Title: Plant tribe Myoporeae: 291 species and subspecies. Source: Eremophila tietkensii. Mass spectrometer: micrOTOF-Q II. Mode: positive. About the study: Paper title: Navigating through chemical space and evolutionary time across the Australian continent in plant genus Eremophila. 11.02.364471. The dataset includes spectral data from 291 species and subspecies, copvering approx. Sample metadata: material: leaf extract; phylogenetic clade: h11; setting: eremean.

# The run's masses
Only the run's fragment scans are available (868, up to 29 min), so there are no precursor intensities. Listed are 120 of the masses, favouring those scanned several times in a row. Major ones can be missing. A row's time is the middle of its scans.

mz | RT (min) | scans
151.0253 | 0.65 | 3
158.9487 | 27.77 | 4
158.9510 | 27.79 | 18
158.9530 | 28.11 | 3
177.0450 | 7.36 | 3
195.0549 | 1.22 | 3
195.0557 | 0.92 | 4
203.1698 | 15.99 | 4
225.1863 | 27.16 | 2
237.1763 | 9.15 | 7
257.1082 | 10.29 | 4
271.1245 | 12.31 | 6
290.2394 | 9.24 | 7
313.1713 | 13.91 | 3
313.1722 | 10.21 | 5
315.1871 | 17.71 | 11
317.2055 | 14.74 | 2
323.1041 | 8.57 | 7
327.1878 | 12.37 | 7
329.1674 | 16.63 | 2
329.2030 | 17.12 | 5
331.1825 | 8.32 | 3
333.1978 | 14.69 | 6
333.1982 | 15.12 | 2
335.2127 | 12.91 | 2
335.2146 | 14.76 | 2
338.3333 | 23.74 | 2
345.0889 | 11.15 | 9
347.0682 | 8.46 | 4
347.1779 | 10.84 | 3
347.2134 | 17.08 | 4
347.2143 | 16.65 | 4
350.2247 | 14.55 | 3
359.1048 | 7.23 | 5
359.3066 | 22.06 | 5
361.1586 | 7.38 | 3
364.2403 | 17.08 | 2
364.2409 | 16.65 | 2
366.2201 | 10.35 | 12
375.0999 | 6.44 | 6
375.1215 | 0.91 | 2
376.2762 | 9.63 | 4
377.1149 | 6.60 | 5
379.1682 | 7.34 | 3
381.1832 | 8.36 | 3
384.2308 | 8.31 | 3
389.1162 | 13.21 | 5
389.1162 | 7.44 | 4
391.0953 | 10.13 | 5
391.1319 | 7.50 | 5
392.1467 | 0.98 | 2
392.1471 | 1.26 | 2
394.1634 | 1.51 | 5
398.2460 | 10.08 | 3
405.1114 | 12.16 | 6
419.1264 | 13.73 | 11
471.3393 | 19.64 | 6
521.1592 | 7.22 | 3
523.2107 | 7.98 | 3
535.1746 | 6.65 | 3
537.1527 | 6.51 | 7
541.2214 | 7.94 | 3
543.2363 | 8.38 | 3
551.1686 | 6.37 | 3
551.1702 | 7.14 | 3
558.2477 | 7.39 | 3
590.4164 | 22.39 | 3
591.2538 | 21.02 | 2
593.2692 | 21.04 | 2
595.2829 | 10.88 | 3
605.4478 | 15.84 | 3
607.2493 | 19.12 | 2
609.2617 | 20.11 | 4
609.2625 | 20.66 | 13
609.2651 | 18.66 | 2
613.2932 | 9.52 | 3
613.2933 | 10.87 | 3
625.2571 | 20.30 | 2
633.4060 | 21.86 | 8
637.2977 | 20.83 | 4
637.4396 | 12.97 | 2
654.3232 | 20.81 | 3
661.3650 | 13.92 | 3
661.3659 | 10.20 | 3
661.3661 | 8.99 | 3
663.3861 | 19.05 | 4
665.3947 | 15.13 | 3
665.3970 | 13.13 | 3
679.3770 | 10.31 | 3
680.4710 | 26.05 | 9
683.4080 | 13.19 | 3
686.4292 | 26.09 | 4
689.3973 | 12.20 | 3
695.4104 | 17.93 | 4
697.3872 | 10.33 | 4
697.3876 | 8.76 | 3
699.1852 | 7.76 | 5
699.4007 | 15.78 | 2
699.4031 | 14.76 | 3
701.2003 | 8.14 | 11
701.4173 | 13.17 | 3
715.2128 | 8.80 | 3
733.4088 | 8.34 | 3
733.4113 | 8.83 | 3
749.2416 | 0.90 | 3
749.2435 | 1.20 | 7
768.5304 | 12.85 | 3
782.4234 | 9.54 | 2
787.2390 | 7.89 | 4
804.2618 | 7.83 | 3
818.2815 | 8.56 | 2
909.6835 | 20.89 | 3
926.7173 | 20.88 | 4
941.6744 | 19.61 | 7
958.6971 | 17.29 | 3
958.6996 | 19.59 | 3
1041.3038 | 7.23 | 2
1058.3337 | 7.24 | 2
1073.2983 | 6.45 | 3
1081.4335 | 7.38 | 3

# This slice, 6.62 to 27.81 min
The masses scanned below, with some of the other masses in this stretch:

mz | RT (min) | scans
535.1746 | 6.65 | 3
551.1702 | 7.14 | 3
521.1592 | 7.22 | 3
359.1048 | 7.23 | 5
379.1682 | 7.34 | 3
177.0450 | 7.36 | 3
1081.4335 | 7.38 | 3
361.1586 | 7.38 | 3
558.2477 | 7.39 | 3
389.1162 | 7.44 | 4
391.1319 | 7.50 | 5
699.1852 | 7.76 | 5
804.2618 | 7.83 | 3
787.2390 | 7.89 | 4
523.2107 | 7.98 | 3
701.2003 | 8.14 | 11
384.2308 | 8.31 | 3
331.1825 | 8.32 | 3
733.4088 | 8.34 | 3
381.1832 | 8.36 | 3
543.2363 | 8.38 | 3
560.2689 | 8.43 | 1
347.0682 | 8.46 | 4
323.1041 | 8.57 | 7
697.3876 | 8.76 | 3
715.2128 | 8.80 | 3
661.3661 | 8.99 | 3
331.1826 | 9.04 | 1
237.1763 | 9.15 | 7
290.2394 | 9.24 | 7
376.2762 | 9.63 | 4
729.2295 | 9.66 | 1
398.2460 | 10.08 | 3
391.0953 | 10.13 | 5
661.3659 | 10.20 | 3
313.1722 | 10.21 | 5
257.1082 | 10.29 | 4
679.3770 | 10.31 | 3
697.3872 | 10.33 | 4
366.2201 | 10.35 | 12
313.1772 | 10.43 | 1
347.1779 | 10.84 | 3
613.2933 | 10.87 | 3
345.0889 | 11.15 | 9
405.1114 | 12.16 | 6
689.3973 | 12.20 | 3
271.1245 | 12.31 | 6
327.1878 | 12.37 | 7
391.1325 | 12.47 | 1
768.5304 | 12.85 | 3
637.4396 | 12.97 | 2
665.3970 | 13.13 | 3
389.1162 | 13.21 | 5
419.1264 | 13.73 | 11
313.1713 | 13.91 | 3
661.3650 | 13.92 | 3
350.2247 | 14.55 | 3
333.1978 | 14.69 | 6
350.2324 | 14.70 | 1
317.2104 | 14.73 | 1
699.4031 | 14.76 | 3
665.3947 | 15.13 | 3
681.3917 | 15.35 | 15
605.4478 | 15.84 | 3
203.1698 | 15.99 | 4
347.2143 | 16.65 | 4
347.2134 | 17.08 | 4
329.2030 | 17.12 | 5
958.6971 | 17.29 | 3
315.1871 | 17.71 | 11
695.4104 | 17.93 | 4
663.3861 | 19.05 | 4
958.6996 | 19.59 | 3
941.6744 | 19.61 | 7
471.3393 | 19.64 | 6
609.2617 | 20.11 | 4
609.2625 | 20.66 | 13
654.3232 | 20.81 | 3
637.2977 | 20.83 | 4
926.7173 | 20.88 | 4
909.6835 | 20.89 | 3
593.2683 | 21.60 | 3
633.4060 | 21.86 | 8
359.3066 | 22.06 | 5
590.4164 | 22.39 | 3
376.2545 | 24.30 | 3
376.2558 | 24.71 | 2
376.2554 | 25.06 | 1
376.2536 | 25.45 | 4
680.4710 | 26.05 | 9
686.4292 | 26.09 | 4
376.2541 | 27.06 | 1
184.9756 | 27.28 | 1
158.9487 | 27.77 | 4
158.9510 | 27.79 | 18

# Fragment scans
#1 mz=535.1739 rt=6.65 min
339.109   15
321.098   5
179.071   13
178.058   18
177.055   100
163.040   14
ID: Ion formula probably C26H31O12+. This scan alone may not settle the call.
Annotated peaks: 339.109: C16H19O8+; 321.098: C16H17O7+; 179.071: C10H11O3+; 177.055: C10H9O3+; 163.040: C9H7O3+

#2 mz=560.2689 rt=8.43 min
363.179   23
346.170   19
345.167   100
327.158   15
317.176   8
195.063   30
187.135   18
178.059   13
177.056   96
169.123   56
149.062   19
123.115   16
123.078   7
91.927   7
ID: Ion formula probably C26H42NO12+.
Annotated peaks: 363.179: C20H27O6+; 317.176: C19H25O4+; 195.063: C10H11O4+; 177.056: C10H9O3+; 169.123: C10H17O2+; 123.115: C9H15+

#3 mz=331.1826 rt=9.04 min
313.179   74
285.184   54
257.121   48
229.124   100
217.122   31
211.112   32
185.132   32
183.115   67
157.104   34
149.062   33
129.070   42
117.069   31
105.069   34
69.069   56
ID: Probably not a sample metabolite as such: calcium adduct ion, CaC18H29NO2+.

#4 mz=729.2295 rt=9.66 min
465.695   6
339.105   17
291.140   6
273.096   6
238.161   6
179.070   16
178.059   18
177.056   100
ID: Ion formula probably C32H41O19+.
Annotated peaks: 273.096: C12H17O7+; 179.070: C10H11O3+; 177.056: C10H9O3+

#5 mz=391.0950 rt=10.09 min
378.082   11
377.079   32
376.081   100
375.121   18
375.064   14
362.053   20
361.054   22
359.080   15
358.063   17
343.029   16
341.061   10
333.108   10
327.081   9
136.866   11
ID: Likely metal adduct ion.

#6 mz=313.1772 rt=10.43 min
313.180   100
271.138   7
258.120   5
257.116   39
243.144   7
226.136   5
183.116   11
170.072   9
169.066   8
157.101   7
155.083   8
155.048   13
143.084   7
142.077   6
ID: Ion formula probably C20H25O3+.
Annotated peaks: 313.180: C20H25O3+ precursor; 257.116: C16H17O3+; 183.116: C14H15+; 169.066: C12H9O+; 157.101: C12H13+; 155.048: C11H7O+; 143.084: C11H11+

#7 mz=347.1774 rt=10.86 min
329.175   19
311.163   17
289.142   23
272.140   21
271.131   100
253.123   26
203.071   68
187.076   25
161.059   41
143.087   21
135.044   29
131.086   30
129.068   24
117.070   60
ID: Probably not a sample metabolite as such: calcium adduct ion, CaC18H29NO3+.

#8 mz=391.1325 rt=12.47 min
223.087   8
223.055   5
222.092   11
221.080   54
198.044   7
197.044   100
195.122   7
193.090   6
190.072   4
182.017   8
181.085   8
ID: Ion formula probably C20H23O8+.
Annotated peaks: 221.080: C12H13O4+; 197.044: C9H9O5+; 181.085: C10H13O3+

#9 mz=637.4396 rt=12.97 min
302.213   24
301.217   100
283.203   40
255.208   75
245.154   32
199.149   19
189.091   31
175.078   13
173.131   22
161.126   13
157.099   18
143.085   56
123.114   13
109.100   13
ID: Ion formula probably C40H61O6+. This scan alone may not settle the call.
Annotated peaks: 301.217: C20H29O2+; 283.203: C20H27O+; 255.208: C19H27+; 245.154: C16H21O2+; 199.149: C15H19+; 189.091: C12H13O2+; 173.131: C13H17+; 143.085: C11H11+; 109.100: C8H13+

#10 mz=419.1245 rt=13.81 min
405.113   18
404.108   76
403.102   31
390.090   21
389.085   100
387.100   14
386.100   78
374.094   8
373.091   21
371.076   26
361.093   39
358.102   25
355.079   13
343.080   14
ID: Probably not a sample metabolite as such: iron adduct ion, FeC16H29NO8+.

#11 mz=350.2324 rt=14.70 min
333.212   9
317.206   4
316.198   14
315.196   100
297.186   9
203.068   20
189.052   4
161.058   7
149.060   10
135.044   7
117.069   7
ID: Ion formula C20H32NO4+; adduct and structure open.
Annotated peaks: 315.196: C20H27O3+; 297.186: C20H25O2+; 189.052: C11H9O3+; 161.058: C10H9O2+; 149.060: C9H9O2+; 135.044: C8H7O2+; 117.069: C9H9+

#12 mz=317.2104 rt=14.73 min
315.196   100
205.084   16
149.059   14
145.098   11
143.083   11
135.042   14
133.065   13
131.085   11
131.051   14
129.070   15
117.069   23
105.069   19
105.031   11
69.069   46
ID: Ion formula probably C20H29O3+.
Annotated peaks: 205.084: C12H13O3+; 149.059: C9H9O2+; 135.042: C8H7O2+; 133.065: C9H9O+; 131.085: C10H11+; 131.051: C9H7O+; 129.070: C10H9+; 117.069: C9H9+; 105.069: C8H9+; 69.069: C5H9+

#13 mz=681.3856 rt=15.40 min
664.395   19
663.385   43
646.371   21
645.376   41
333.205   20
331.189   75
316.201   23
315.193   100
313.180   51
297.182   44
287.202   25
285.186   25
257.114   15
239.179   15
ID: Ion formula probably C36H57O12+. This scan alone may not settle the call.
Annotated peaks: 333.205: C20H29O4+; 331.189: C20H27O4+; 315.193: C20H27O3+; 313.180: C20H25O3+; 297.182: C20H25O2+; 287.202: C19H27O2+; 285.186: C19H25O2+; 239.179: C18H23+

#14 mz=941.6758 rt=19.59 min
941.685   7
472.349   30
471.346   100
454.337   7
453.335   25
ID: Ion formula C60H93O8+; adduct and structure open. Class: Prenol lipids.
Annotated peaks: 941.685: C60H93O8+ precursor; 471.346: C30H47O4+; 453.335: C30H45O3+

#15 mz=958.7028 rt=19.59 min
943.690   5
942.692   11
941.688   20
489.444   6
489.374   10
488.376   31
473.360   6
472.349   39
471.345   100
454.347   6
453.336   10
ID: Ion formula probably C60H96NO8+. Another ion of the same compound would help confirm this.
Annotated peaks: 941.688: C60H93O8+; 489.444: C36H57+; 488.376: C30H50NO4+; 473.360: C30H49O4+; 471.345: C30H47O4+; 453.336: C30H45O3+

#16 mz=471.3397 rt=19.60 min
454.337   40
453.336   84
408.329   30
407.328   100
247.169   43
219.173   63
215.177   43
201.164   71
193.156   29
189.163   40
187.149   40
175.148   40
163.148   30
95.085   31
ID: C30H47O4+; most likely C30H46O4 as [M+H]+. No structure assigned. Class: Prenol lipids.
Ranked candidates: CC1(C)CCC2(C(=O)O)CCC3(C)C(=CCC4C5(C)CCC(=O)C(C)(CO)C5CCC43C)C2C1 as [M+H]+ (0.08); C=C(C)C1CCC2(C(=O)O)CCC3(C)C(CCC4C5(C)CCC(=O)C(C)(C)C5C(O)CC43C)C12 as [M+H]+ (0.07); Asiatic Acid, CC1CCC2(C(=O)O)CCC3(C)C(=CCC4C5(C)CC(O)C(O)C(C)(CO)C5CCC43C)C2C1C as [M+H-H2O]+ (0.03); other (0.82)
Annotated peaks: 453.336: C30H45O3+; 407.328: C29H43O+; 247.169: C16H23O2+; 219.173: C15H23O+; 215.177: C16H23+; 201.164: C15H21+; 189.163: C14H21+; 187.149: C14H19+; 175.148: C13H19+; 163.148: C12H19+; 95.085: C7H11+

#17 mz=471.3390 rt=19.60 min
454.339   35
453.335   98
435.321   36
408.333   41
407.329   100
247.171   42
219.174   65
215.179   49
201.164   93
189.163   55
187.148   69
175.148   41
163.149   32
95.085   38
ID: C30H47O4+; most likely C30H46O4 as [M+H]+. No structure assigned. Class: Prenol lipids.
Ranked candidates: CC1(C)CCC2(C(=O)O)CCC3(C)C(=CCC4C5(C)CCC(=O)C(C)(CO)C5CCC43C)C2C1 as [M+H]+ (0.08); C=C(C)C1CCC2(C(=O)O)CCC3(C)C(CCC4C5(C)CCC(=O)C(C)(C)C5C(O)CC43C)C12 as [M+H]+ (0.07); Asiatic Acid, CC1CCC2(C(=O)O)CCC3(C)C(=CCC4C5(C)CC(O)C(O)C(C)(CO)C5CCC43C)C2C1C as [M+H-H2O]+ (0.03); other (0.82)
Annotated peaks: 453.335: C30H45O3+; 435.321: C30H43O2+; 407.329: C29H43O+; 247.171: C16H23O2+; 219.174: C15H23O+; 215.179: C16H23+; 201.164: C15H21+; 189.163: C14H21+; 187.148: C14H19+; 175.148: C13H19+; 163.149: C12H19+; 95.085: C7H11+

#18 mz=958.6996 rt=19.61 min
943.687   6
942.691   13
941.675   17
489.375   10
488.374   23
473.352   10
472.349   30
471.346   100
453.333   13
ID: Elutes with scan 16, and the two masses fit one molecule, C30H46O4, as [M+H]+ there and [2M+NH4]+ here. So this ion is probably C60H96NO8+.
Annotated peaks: 488.374: C30H50NO4+; 471.346: C30H47O4+; 453.333: C30H45O3+

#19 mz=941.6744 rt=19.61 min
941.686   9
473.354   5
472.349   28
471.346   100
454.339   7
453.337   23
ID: Comes out with scan 16, and together they fit one molecule, C30H46O4, as [M+H]+ there and [2M+H]+ here. The ion is then C60H93O8+.
Annotated peaks: 941.686: C60H93O8+ precursor; 471.346: C30H47O4+

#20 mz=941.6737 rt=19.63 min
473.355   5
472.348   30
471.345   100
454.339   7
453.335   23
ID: Elutes with scan 16, and together they fit one molecule, C30H46O4, as [M+H]+ there and [2M+H]+ here. So this ion is probably C60H93O8+.
Annotated peaks: 471.345: C30H47O4+; 453.335: C30H45O3+

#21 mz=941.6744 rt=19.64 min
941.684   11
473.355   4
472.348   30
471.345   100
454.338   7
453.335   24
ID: Appears at about the same time as scan 16, and the two masses fit one molecule, C30H46O4, as [M+H]+ there and [2M+H]+ here. So this ion is probably C60H93O8+.
Annotated peaks: 941.684: C60H93O8+ precursor; 471.345: C30H47O4+; 453.335: C30H45O3+

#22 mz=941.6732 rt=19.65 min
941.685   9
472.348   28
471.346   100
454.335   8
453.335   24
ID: Appears at about the same time as scan 16, and together they fit one molecule, C30H46O4, as [M+H]+ there and [2M+H]+ here. That would make the ion C60H93O8+.
Annotated peaks: 941.685: C60H93O8+ precursor; 471.346: C30H47O4+; 453.335: C30H45O3+

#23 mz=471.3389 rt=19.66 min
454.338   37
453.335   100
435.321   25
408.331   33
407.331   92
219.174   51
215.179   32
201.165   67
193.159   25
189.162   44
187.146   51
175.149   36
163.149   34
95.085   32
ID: C30H47O4+; most likely C30H46O4 as [M+H]+. No structure assigned. Class: Prenol lipids.
Ranked candidates: CC1(C)CCC2(C(=O)O)CCC3(C)C(=CCC4C5(C)CCC(=O)C(C)(CO)C5CCC43C)C2C1 as [M+H]+ (0.08); C=C(C)C1CCC2(C(=O)O)CCC3(C)C(CCC4C5(C)CCC(=O)C(C)(C)C5C(O)CC43C)C12 as [M+H]+ (0.07); Asiatic Acid, CC1CCC2(C(=O)O)CCC3(C)C(=CCC4C5(C)CC(O)C(O)C(C)(CO)C5CCC43C)C2C1C as [M+H-H2O]+ (0.03); other (0.82)
Annotated peaks: 453.335: C30H45O3+; 435.321: C30H43O2+; 407.331: C29H43O+; 219.174: C15H23O+; 215.179: C16H23+; 201.165: C15H21+; 193.159: C13H21O+; 189.162: C14H21+; 187.146: C14H19+; 175.149: C13H19+; 163.149: C12H19+; 95.085: C7H11+

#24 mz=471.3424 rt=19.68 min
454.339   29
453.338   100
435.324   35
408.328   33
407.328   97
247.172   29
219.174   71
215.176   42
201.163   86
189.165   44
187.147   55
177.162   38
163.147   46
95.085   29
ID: C30H47O4+; most likely C30H46O4 as [M+H]+. No structure assigned. Class: Prenol lipids.
Ranked candidates: CC1(C)CCC2(C(=O)O)CCC3(C)C(=CCC4C5(C)CCC(=O)C(C)(CO)C5CCC43C)C2C1 as [M+H]+ (0.08); C=C(C)C1CCC2(C(=O)O)CCC3(C)C(CCC4C5(C)CCC(=O)C(C)(C)C5C(O)CC43C)C12 as [M+H]+ (0.07); Asiatic Acid, CC1CCC2(C(=O)O)CCC3(C)C(=CCC4C5(C)CC(O)C(O)C(C)(CO)C5CCC43C)C2C1C as [M+H-H2O]+ (0.03); other (0.82)
Annotated peaks: 453.338: C30H45O3+; 435.324: C30H43O2+; 407.328: C29H43O+; 247.172: C16H23O2+; 219.174: C15H23O+; 201.163: C15H21+; 189.165: C14H21+; 187.147: C14H19+; 177.162: C13H21+; 163.147: C12H19+; 95.085: C7H11+

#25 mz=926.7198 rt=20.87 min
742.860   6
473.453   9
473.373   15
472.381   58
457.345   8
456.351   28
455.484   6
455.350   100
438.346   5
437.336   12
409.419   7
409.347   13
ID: Ion formula probably C60H96NO6+. Another ion of the same compound would help confirm this.
Annotated peaks: 473.453: C29H61O4+; 473.373: C34H49O+; 472.381: C30H50NO3+; 457.345: C33H45O+; 455.484: C30H63O2+; 455.350: C30H47O3+; 437.336: C30H45O2+; 409.347: C29H45O+

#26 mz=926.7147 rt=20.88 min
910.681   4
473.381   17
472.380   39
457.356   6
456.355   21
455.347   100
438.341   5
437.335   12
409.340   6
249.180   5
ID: Ion formula probably C60H96NO6+. Another ion of the same compound would help confirm this.
Annotated peaks: 910.681: C59H92NO6+; 472.380: C30H50NO3+; 455.347: C30H47O3+

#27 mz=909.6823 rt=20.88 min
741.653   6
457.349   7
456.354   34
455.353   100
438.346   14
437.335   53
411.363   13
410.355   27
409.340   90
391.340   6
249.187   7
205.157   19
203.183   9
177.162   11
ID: Ion formula C60H93O6+; adduct and structure open.
Annotated peaks: 741.653: C52H85O2+; 455.353: C30H47O3+; 411.363: C29H47O+; 249.187: C16H25O2+; 205.157: C14H21O+; 177.162: C13H21+

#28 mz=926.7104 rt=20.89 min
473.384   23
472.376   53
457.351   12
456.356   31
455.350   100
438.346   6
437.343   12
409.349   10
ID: Ion formula probably C60H96NO6+. Another ion of the same compound would help confirm this.
Annotated peaks: 473.384: C27H53O6+; 472.376: C30H50NO3+; 455.350: C30H47O3+; 437.343: C30H45O2+; 409.349: C29H45O+

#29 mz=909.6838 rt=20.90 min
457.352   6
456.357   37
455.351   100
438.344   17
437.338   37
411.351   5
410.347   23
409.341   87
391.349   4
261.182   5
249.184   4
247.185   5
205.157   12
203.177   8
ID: Ion formula C60H93O6+; adduct and structure open. This scan alone may not settle the call.
Annotated peaks: 457.352: C26H49O6+; 455.351: C30H47O3+; 437.338: C30H45O2+; 409.341: C29H45O+; 261.182: C17H25O2+; 249.184: C16H25O2+; 205.157: C14H21O+

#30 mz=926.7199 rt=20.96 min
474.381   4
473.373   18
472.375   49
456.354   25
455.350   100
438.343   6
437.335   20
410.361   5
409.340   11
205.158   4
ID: Ion formula probably C60H96NO6+. Another ion of the same compound would help confirm this.
Annotated peaks: 473.373: C34H49O+; 472.375: C30H50NO3+; 455.350: C30H47O3+; 410.361: C25H48NO3+; 205.158: C14H21O+

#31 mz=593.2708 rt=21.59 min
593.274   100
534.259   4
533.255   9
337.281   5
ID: Ion formula probably C32H42NaO9+.

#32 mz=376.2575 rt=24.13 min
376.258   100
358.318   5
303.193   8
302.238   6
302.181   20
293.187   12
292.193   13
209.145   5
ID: Ion formula probably C21H34N3O3+. This scan alone may not settle the call.
Annotated peaks: 376.258: C21H34N3O3+ precursor; 303.193: C19H27O3+

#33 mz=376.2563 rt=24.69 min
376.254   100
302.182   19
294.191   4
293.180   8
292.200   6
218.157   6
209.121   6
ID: Ion formula probably C21H34N3O3+. This scan alone may not settle the call.

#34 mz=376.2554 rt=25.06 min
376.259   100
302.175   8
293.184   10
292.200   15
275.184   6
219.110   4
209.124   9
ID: [M+H]+ of C21H33N3O3; best candidate, uncertain: CC(C)(C)C(=O)Nc1cc(NC(=O)C(C)(C)C)cc(NC(=O)C(C)(C)C)c1. Class: Benzene and substituted derivatives. This scan alone may not settle the call.
Ranked candidates for C21H33N3O3 [M+H]+: CC(C)(C)C(=O)Nc1cc(NC(=O)C(C)(C)C)cc(NC(=O)C(C)(C)C)c1 (0.63); other (0.37)
Annotated peaks: 376.259: C21H34N3O3+ precursor; 302.175: C18H24NO3+; 293.184: C16H25N2O3+; 292.200: C16H26N3O2+

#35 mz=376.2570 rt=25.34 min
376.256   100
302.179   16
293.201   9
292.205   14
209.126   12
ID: Ion formula probably C21H34N3O3+. This scan alone may not settle the call.

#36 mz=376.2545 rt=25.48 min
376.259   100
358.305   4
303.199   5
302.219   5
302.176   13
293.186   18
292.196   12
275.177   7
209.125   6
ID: Ion formula probably C21H34N3O3+. This scan alone may not settle the call.
Ranked candidates for C21H33N3O3 [M+H]+: CC(C)(C)C(=O)Nc1cc(NC(=O)C(C)(C)C)cc(NC(=O)C(C)(C)C)c1 (0.30); other (0.70)
Annotated peaks: 376.259: C21H34N3O3+ precursor; 302.176: C18H24NO3+; 293.186: C16H25N2O3+; 275.177: C16H23N2O2+

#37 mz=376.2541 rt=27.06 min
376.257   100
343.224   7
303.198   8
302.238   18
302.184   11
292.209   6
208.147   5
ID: C21H34N3O3+; most likely C21H33N3O3 as [M+H]+. No structure assigned. This scan alone may not settle the call.
Ranked candidates for C21H33N3O3 [M+H]+: CC(C)(C)C(=O)Nc1cc(NC(=O)C(C)(C)C)cc(NC(=O)C(C)(C)C)c1 (0.41); N-[3,5-bis(2-methylbutanoylamino)phenyl]-2-methylbutanamide, CCC(C)C(=O)Nc1cc(NC(=O)C(C)CC)cc(NC(=O)C(C)CC)c1 (0.03); other (0.56)
Annotated peaks: 376.257: C21H34N3O3+ precursor; 303.198: C19H27O3+; 302.184: C17H24N3O2+

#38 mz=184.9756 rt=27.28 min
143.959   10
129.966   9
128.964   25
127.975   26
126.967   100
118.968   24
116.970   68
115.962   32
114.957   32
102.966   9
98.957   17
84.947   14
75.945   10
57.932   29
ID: Likely inorganic or metal-containing ion.

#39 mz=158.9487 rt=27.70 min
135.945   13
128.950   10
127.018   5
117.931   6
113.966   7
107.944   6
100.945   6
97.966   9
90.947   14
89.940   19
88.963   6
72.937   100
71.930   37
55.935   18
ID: Likely inorganic or metal-containing ion.

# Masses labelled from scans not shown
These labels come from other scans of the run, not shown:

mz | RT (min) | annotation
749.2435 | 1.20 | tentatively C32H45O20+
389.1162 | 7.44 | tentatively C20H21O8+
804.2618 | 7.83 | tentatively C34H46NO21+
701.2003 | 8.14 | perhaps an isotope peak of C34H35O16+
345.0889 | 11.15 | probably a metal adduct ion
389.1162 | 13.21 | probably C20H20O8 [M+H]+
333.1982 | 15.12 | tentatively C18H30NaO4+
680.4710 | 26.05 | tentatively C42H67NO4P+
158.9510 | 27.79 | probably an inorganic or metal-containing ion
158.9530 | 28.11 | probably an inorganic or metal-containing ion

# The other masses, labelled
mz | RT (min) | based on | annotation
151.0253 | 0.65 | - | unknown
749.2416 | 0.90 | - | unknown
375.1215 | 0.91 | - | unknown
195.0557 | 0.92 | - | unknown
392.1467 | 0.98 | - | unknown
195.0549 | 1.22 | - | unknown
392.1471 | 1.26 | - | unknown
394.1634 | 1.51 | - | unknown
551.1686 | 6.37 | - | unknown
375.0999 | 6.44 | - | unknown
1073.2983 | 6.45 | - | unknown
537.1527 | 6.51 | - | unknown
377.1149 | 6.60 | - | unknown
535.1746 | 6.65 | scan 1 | tentatively C26H31O12+
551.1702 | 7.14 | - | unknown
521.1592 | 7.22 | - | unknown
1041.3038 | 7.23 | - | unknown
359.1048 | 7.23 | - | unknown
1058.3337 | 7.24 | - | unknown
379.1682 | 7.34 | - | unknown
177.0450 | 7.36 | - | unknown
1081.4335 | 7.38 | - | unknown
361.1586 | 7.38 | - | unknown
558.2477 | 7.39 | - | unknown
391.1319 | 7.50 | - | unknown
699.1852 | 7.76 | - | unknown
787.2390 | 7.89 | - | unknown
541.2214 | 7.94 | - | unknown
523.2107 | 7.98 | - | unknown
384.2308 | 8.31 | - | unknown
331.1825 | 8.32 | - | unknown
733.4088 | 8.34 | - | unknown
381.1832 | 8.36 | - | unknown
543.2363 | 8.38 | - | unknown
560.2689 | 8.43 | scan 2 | tentatively C26H42NO12+
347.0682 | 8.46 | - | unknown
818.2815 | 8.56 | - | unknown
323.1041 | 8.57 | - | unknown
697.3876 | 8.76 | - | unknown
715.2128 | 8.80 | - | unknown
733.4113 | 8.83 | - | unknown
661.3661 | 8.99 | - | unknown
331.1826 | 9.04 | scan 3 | probably a calcium adduct ion
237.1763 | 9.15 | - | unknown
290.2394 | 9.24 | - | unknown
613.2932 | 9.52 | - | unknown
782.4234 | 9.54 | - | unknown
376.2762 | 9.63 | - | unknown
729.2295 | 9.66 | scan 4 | tentatively C32H41O19+
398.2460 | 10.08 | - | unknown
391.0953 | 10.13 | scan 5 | probably a metal adduct ion
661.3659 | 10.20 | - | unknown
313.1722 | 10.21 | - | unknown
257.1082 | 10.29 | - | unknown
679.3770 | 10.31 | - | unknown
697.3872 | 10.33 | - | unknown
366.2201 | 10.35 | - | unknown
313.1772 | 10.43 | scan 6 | tentatively C20H25O3+
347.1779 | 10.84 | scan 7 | probably a calcium adduct ion
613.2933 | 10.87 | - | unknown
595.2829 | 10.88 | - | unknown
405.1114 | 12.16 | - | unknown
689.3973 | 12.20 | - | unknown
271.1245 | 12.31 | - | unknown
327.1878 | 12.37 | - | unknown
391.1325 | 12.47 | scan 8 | tentatively C20H23O8+
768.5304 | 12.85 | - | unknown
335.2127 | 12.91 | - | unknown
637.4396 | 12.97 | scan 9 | tentatively C40H61O6+
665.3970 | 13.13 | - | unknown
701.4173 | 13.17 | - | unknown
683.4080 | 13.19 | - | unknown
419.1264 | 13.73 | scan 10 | probably an iron adduct ion
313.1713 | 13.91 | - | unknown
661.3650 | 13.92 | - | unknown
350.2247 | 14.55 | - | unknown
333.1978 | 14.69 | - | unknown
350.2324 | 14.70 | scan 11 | C20H32NO4+
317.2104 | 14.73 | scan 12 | tentatively C20H29O3+
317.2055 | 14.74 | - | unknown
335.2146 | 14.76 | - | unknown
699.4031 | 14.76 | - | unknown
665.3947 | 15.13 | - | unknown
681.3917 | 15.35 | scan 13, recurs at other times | tentatively C36H57O12+ (perhaps background, or a peak's tail)
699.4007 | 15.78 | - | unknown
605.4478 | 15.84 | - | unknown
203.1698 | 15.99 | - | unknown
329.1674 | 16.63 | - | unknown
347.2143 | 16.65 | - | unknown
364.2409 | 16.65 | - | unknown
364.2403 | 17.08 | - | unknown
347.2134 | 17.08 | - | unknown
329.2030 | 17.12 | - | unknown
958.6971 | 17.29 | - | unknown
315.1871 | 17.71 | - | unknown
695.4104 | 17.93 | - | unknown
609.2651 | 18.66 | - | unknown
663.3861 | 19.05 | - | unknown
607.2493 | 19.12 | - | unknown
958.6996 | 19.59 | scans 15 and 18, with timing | probably [2M+NH4]+ of the molecule that gives 471.3393 (C30H46O4)
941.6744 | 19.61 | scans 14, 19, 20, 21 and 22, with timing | probably [2M+H]+ of the molecule that gives 471.3393 (C30H46O4)
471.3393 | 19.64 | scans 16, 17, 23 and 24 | probably C30H46O4 [M+H]+
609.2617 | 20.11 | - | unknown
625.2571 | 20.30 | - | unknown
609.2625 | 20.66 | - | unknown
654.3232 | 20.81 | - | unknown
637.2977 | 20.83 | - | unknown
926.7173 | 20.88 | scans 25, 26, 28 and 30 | tentatively C60H96NO6+
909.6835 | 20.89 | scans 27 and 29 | C60H93O6+
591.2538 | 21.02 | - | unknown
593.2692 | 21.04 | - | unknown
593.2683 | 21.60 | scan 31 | tentatively C32H42NaO9+
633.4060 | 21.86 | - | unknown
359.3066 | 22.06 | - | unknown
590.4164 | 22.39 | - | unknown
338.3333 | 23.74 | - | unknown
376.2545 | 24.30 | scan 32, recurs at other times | tentatively C21H34N3O3+ (perhaps background, or a peak's tail)
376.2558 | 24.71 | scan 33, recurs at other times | tentatively C21H34N3O3+ (perhaps background, or a peak's tail)
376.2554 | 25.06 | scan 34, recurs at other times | tentatively CC(C)(C)C(=O)Nc1cc(NC(=O)C(C)(C)C)cc(NC(=O)C(C)(C)C)c1, C21H33N3O3 [M+H]+, usually a lab contaminant (perhaps background, or a peak's tail)
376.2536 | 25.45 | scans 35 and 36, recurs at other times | tentatively C21H34N3O3+ (perhaps background, or a peak's tail)
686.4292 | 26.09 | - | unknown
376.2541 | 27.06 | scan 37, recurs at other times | probably C21H33N3O3 [M+H]+ (perhaps background, or a peak's tail)
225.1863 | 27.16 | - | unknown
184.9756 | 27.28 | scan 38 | probably an inorganic or metal-containing ion
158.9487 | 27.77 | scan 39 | probably an inorganic or metal-containing ion

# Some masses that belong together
- At 19.64 min, 3 masses probably come from one molecule, C30H46O4: 471.3393 [M+H]+, 941.6744 [2M+H]+ and 958.6996 [2M+NH4]+.